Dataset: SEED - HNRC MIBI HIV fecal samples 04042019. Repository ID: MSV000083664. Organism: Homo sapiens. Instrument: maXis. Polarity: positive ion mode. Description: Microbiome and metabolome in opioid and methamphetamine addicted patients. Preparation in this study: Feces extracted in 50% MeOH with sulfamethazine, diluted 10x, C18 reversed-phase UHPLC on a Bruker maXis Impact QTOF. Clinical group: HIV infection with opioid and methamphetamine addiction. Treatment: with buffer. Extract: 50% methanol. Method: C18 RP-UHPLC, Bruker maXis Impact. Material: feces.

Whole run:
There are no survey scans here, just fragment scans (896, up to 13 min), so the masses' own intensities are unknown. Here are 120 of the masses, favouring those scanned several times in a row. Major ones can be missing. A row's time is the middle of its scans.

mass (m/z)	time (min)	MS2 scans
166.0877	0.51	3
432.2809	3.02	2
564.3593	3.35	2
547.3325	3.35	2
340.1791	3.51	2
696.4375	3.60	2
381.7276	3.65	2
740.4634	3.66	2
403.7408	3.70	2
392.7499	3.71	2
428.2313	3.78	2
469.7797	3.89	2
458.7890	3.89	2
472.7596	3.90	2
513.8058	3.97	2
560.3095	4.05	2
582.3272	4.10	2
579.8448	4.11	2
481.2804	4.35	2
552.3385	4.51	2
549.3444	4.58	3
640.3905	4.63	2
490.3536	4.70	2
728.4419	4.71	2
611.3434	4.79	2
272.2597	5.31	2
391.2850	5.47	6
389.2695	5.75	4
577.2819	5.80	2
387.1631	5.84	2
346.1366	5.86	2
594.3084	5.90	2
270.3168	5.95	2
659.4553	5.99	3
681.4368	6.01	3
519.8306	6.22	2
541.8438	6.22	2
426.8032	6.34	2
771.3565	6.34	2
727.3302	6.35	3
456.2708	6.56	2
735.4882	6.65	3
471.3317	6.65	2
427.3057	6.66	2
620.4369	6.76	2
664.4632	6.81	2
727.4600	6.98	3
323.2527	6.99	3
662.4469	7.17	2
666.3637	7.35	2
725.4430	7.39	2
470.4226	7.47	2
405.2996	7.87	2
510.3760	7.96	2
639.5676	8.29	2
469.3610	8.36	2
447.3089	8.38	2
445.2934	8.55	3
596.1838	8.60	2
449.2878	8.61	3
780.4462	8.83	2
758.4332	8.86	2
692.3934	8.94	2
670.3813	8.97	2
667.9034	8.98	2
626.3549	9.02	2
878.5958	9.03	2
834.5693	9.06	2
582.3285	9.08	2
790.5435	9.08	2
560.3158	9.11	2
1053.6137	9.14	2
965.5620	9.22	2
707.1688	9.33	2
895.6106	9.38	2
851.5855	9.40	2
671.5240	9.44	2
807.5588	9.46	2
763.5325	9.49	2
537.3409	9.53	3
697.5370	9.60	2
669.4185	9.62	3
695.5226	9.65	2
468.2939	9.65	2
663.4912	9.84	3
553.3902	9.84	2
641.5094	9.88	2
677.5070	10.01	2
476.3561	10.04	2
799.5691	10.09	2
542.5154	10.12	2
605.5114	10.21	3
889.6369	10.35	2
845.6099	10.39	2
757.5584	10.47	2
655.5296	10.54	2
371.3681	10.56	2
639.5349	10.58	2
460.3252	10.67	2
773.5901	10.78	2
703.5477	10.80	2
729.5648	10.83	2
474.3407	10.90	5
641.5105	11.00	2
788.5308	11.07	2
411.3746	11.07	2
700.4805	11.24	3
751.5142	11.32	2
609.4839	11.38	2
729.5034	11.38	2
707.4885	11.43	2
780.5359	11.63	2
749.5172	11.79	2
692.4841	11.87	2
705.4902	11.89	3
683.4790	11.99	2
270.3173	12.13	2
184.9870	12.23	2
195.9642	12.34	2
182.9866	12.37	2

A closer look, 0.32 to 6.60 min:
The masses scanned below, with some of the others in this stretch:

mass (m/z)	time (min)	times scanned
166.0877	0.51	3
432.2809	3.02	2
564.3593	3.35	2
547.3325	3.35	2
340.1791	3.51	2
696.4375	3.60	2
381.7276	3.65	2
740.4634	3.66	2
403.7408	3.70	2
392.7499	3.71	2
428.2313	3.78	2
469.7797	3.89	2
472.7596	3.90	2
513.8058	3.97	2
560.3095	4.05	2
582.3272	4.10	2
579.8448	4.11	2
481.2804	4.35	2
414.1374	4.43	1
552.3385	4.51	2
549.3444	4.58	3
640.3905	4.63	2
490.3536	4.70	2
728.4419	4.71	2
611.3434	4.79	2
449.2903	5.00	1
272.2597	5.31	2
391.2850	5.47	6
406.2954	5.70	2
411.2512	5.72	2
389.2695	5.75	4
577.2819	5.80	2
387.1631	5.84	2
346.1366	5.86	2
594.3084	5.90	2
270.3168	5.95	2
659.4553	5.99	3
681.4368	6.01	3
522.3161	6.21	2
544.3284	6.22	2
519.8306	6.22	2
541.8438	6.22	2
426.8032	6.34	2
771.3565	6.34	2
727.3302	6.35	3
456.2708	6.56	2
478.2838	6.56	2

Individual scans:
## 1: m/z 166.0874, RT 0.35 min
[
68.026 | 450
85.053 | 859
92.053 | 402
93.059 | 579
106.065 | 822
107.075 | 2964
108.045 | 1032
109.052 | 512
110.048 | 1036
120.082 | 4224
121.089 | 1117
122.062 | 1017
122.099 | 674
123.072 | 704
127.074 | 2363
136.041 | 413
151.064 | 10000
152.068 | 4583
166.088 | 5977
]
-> Ion formula C9H12NO2+; adduct and structure open. Confidence 0.99.
Peak assignments: m/z 106.065 C7H8N+ (C2H4O2 lost) | m/z 108.045 C6H6NO+ (C3H6O lost) | m/z 120.082 C8H10N+ (CH2O2 lost) | m/z 121.089 C8H11N+• | m/z 122.062 C7H8NO+ (C2H4O lost) | m/z 136.041 C7H6NO2+ (C2H6 lost) | m/z 151.064 C8H9NO2+• | m/z 166.088 C9H12NO2+ (precursor)

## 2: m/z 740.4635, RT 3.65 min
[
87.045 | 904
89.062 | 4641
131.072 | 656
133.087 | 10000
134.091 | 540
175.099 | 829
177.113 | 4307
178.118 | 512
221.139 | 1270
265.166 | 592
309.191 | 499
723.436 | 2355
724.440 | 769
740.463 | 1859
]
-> Ion formula C32H70NO17+; adduct and structure open. Confidence 0.99. Class: Organooxygen compounds.
Peak assignments: m/z 87.045 C4H7O2+ | m/z 89.062 C4H9O2+ | m/z 131.072 C6H11O3+ | m/z 133.087 C6H13O3+ | m/z 175.099 C8H15O4+ | m/z 177.113 C8H17O4+ | m/z 221.139 C10H21O5+ | m/z 265.166 C12H25O6+ | m/z 309.191 C14H29O7+ | m/z 740.463 C32H70NO17+ (precursor)

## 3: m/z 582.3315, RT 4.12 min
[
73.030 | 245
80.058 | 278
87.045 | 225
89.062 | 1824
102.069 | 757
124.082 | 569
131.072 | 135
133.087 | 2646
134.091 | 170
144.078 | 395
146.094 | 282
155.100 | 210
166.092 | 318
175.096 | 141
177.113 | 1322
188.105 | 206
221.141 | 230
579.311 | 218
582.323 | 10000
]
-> By mass alone: 131.072 C6H11O3+, 87.045 C4H7O2+. Formula: undetermined. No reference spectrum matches.

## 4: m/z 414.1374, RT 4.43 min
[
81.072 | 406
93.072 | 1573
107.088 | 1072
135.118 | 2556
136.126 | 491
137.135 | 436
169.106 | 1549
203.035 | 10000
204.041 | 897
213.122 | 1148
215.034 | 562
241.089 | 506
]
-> By mass alone: 135.118 C10H15+, 93.072 C7H9+. Formula: undetermined. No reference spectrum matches.

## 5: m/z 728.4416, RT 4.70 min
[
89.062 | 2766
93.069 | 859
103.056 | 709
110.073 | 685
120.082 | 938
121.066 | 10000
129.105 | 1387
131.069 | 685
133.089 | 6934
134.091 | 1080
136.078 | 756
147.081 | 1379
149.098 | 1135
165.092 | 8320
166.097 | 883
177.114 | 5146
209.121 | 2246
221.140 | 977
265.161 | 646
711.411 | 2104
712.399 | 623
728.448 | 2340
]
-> Ion formula C34H66NO15+; adduct and structure open. Confidence 0.99. Class: Phenol ethers.
Peak assignments: m/z 103.056 C8H7+ | m/z 121.066 C8H9O+ | m/z 147.081 C10H11O+ | m/z 149.098 C10H13O+ | m/z 165.092 C10H13O2+ | m/z 177.114 C8H17O4+ | m/z 209.121 C15H15N+• | m/z 221.140 C10H21O5+ | m/z 265.161 C19H21O+ | m/z 728.448 C34H66NO15+ (precursor)

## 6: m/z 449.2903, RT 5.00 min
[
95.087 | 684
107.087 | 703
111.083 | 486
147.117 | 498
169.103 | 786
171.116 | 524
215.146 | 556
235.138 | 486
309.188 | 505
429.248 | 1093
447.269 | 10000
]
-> By mass alone: 169.103 C13H13+, 107.087 C8H11+, 95.087 C7H11+. Formula: undetermined. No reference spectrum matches.

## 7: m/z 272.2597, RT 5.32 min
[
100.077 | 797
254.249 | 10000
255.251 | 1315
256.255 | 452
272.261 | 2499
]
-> Ion C16H34NO2+, likely [M+H]+ of C16H33NO2; structure open. Confidence 0.81.
Ranked candidates for C16H33NO2 [M+H]+: CCCCCCCCCCCCN1CCOC(O)C1 (in silico): 11% | other: 89%
Peak assignments: m/z 100.077 C5H10NO+ | m/z 254.249 C16H32NO+ (H2O lost) | m/z 272.261 C16H34NO2+ (precursor)

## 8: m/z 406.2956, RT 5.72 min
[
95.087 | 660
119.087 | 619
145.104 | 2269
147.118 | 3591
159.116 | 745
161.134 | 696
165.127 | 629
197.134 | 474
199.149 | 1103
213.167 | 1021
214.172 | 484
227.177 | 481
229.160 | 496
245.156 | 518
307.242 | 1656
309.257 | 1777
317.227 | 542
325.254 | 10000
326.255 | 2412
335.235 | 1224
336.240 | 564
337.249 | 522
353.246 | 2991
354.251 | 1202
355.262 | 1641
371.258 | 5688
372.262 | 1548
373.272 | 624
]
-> Ion C24H40NO4+, likely [M+NH4]+ of C24H36O4; structure open. Confidence 0.81. Class: Steroids and steroid derivatives. A better scan would help confirm this.
Ranked candidates: 3,12-Diketocholanic acid, CC(CCC(=O)O)C1CCC2C3CCC4CC(=O)CCC4(C)C3CC(=O)C12C as [M+NH4]+: 40% | CC(CCC(N)=O)C1CCC2C3C(O)CC4CC(O)CCC4(C)C3CC(=O)C12C as [M+H]+: 3% | 7,12-Dioxo-5beta-cholan-24-oic acid, CC(CCC(=O)O)C1CCC2C3C(=O)CC4CCCCC4(C)C3CC(=O)C12C as [M+NH4]+: 3% | other: 54%
Peak assignments: m/z 95.087 C7H11+ | m/z 119.087 C9H11+ | m/z 145.104 C11H13+ | m/z 147.118 C11H15+ | m/z 161.134 C12H17+ | m/z 197.134 C15H17+ | m/z 199.149 C15H19+ | m/z 213.167 C16H21+ | m/z 229.160 C16H21O+ | m/z 245.156 C16H21O2+ | m/z 307.242 C23H31+ | m/z 325.254 C23H33O+

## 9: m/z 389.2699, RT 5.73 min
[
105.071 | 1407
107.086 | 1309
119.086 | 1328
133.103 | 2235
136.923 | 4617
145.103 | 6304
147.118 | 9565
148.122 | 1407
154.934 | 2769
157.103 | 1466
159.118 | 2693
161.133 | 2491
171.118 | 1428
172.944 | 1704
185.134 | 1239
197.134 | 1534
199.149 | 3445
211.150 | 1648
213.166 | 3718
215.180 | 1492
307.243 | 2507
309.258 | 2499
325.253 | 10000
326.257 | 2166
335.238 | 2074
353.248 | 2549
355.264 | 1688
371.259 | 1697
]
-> Elutes with scan 8, and the two masses fit one molecule, C24H36O4, as [M+NH4]+ there and [M+H]+ here. The ion is then C24H37O4+.
Peak assignments: m/z 105.071 C8H9+ | m/z 107.086 C8H11+ | m/z 119.086 C9H11+ | m/z 133.103 C10H13+ | m/z 145.103 C11H13+ | m/z 147.118 C11H15+ | m/z 157.103 C12H13+ | m/z 159.118 C12H15+ | m/z 161.133 C12H17+ | m/z 171.118 C13H15+ | m/z 185.134 C14H17+ | m/z 197.134 C15H17+ | m/z 199.149 C15H19+ | m/z 211.150 C16H19+ | m/z 213.166 C16H21+ | m/z 215.180 C16H23+ | m/z 307.243 C23H31+ | m/z 335.238 C24H31O+ (3 H2O lost) | m/z 353.248 C24H33O2+ (2 H2O lost)

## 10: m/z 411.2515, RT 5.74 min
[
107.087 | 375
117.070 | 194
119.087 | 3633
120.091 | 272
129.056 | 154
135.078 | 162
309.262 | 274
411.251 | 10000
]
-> Elutes with scan 8, and the two masses fit one molecule, C24H36O4, as [M+NH4]+ there and [M+Na]+ here. Tentatively 3,12-Diketocholanic acid, CC(CCC(=O)O)C1CCC2C3CCC4CC(=O)CCC4(C)C3CC(=O)C12C (C24H36O4, [M+Na]+). A better scan would help confirm this. Confidence 0.52.
Ranked candidates for C24H36O4 [M+Na]+: 3,12-Diketocholanic acid, CC(CCC(=O)O)C1CCC2C3CCC4CC(=O)CCC4(C)C3CC(=O)C12C: 52% | 3,7-Diketocholanic acid, CC(CCC(=O)O)C1CCC2C3C(=O)CC4CC(=O)CCC4(C)C3CCC12C: 9% | 3,6-Diketocholanic acid, CC(CCC(=O)O)C1CCC2C3CC(=O)C4CC(=O)CCC4(C)C3CCC12C: 7% | other: 32%
Peak assignments: m/z 107.087 C8H11+ | m/z 117.070 C9H9+ | m/z 119.087 C9H11+ | m/z 129.056 C6H9O3+ | m/z 309.262 C23H33+ | m/z 411.251 C24H36NaO4+ (precursor)

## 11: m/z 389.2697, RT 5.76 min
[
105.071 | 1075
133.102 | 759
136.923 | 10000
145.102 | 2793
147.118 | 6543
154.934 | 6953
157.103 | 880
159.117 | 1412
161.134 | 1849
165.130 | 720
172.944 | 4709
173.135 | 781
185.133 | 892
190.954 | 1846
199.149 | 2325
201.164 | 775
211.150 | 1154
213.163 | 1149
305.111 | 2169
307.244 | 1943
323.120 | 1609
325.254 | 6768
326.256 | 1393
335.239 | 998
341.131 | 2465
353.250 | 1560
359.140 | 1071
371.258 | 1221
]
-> Appears at about the same time as scan 10, and the two masses fit one molecule, C24H36O4, as [M+Na]+ there and [M+H]+ here. So this ion is probably C24H37O4+.

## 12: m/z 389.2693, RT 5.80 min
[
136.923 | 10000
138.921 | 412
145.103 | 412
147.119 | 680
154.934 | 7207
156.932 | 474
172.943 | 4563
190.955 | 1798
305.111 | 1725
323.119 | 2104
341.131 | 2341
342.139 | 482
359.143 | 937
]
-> Appears at about the same time as scan 10, and together they fit one molecule, C24H36O4, as [M+Na]+ there and [M+H]+ here. That would make the ion C24H37O4+.

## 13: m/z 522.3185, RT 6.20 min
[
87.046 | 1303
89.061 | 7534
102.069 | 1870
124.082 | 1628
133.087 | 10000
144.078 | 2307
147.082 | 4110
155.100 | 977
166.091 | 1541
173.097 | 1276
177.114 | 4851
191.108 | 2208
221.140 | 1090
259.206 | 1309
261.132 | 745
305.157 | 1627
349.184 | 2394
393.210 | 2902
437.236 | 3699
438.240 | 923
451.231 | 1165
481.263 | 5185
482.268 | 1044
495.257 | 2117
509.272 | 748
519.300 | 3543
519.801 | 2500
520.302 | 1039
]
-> By mass alone: 89.061 C4H9O2+, 87.046 C4H7O2+. Formula: undetermined. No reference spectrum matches.

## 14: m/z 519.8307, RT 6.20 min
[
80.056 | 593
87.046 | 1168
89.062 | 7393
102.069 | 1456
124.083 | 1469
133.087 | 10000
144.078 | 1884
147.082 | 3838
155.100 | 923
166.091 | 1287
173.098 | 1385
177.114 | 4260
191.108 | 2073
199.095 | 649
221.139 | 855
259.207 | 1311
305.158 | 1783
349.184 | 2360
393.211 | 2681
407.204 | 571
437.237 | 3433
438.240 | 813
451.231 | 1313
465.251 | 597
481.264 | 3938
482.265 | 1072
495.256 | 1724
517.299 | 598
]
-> By mass alone: 89.062 C4H9O2+, 87.046 C4H7O2+. Formula: undetermined. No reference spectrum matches.

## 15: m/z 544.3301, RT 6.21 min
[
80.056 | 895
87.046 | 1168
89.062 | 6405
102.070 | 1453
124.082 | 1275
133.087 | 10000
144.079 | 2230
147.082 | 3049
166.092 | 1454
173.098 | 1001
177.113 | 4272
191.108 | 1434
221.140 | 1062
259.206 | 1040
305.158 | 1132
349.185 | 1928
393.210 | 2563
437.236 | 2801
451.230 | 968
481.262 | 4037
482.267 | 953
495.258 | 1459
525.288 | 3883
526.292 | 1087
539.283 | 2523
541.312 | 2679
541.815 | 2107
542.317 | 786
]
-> By mass alone: 89.062 C4H9O2+, 87.046 C4H7O2+. Formula: undetermined. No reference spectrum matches.

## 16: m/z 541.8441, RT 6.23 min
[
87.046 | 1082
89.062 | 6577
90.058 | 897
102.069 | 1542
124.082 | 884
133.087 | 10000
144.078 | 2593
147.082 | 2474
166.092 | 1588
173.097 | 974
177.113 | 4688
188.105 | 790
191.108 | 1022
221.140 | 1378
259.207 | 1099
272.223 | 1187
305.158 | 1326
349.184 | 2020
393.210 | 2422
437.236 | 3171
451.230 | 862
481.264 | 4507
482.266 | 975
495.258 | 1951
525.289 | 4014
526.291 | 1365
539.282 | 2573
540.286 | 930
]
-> By mass alone: 89.062 C4H9O2+. Formula: undetermined. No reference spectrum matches.

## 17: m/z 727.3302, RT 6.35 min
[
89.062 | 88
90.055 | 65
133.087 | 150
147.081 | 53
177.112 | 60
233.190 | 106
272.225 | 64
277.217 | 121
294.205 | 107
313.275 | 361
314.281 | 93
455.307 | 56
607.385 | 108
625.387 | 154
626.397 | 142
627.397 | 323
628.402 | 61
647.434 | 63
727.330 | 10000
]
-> By mass alone: 90.055 C3H8NO2+, 89.062 C4H9O2+. Formula: undetermined. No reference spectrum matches.

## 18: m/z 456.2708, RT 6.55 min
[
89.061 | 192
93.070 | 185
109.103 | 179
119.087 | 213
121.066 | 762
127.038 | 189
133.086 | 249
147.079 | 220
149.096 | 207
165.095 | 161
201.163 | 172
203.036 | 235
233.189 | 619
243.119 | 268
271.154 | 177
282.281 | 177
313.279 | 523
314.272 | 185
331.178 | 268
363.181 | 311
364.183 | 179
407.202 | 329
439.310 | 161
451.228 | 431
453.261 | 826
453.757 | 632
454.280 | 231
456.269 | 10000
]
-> By mass alone: 119.087 C9H11+, 109.103 C8H13+, 93.070 C7H9+, 89.061 C4H9O2+. Formula: undetermined. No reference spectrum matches.

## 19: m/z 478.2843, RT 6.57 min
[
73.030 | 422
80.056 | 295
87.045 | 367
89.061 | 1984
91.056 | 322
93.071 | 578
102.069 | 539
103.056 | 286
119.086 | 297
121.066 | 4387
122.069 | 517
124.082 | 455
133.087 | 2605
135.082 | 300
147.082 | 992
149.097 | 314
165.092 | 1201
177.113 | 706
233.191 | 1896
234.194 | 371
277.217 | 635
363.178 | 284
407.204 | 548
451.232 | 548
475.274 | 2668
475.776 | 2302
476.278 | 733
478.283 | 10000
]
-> By mass alone: 135.082 C9H11O+, 119.086 C9H11+, 103.056 C8H7+, 93.071 C7H9+, 89.061 C4H9O2+, 87.045 C4H7O2+. Formula: undetermined. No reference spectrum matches.

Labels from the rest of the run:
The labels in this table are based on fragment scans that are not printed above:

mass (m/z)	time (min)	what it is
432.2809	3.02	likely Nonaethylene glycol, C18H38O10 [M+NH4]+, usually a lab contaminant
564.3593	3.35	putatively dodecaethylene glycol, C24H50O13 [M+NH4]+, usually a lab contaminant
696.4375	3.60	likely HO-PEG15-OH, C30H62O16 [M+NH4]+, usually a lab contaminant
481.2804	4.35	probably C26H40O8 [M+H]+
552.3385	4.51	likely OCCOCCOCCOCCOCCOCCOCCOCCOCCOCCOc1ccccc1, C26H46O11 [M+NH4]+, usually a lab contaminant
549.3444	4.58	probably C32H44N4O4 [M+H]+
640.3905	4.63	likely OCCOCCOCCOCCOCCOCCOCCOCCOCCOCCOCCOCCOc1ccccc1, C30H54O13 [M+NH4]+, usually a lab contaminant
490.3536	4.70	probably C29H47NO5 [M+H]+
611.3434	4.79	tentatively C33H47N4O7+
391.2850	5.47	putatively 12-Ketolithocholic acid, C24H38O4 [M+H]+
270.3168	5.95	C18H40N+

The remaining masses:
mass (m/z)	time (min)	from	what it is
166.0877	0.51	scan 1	C9H12NO2+
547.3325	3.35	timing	probably [M+H]+ of the molecule that gives 564.3593 (putatively dodecaethylene glycol), usually a lab contaminant
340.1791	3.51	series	probably an ethoxylated polymer, one of a series 44.026 Da apart in neutral mass
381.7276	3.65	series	probably an ethoxylated polymer, one of a series 44.026 Da apart in neutral mass
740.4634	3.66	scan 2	C32H70NO17+, in a PEG-type series, so probably a contaminant
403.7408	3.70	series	probably an ethoxylated polymer, one of a series 44.026 Da apart in neutral mass
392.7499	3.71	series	probably an ethoxylated polymer, one of a series 44.026 Da apart in neutral mass
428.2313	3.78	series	probably an ethoxylated polymer, one of a series 44.026 Da apart in neutral mass
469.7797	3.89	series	probably an ethoxylated polymer, one of a series 44.026 Da apart in neutral mass
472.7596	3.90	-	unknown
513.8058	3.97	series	probably an ethoxylated polymer, one of a series 44.026 Da apart in neutral mass
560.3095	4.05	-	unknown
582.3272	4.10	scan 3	unknown
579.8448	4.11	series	probably an ethoxylated polymer, one of a series 44.026 Da apart in neutral mass
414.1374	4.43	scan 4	unknown
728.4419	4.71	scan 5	C34H66NO15+, in a PEG-type series, so probably a contaminant
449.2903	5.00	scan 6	unknown
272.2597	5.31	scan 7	probably C16H33NO2 [M+H]+
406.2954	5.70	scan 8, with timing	probably [M+NH4]+ of the molecule that gives 411.2512 (tentatively 3,12-Diketocholanic acid)
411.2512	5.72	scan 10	tentatively 3,12-Diketocholanic acid, C24H36O4 [M+Na]+
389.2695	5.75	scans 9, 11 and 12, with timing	probably [M+H]+ of the molecule that gives 411.2512 (tentatively 3,12-Diketocholanic acid)
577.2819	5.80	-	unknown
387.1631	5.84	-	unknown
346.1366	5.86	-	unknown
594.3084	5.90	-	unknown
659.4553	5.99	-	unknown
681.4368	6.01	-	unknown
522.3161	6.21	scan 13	unknown
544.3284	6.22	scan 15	unknown
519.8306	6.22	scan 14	unknown
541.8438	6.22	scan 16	unknown
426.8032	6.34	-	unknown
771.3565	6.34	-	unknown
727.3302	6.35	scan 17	unknown
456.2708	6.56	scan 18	unknown
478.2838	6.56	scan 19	unknown

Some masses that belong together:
- At 3.35 min, 2 masses probably come from one molecule, putatively dodecaethylene glycol (C24H50O13), usually a lab contaminant: 564.3593 [M+NH4]+ and 547.3325 [M+H]+.
- At 5.72 min, 3 masses probably come from one molecule, tentatively 3,12-Diketocholanic acid (C24H36O4): 411.2512 [M+Na]+, 389.2695 [M+H]+ and 406.2954 [M+NH4]+.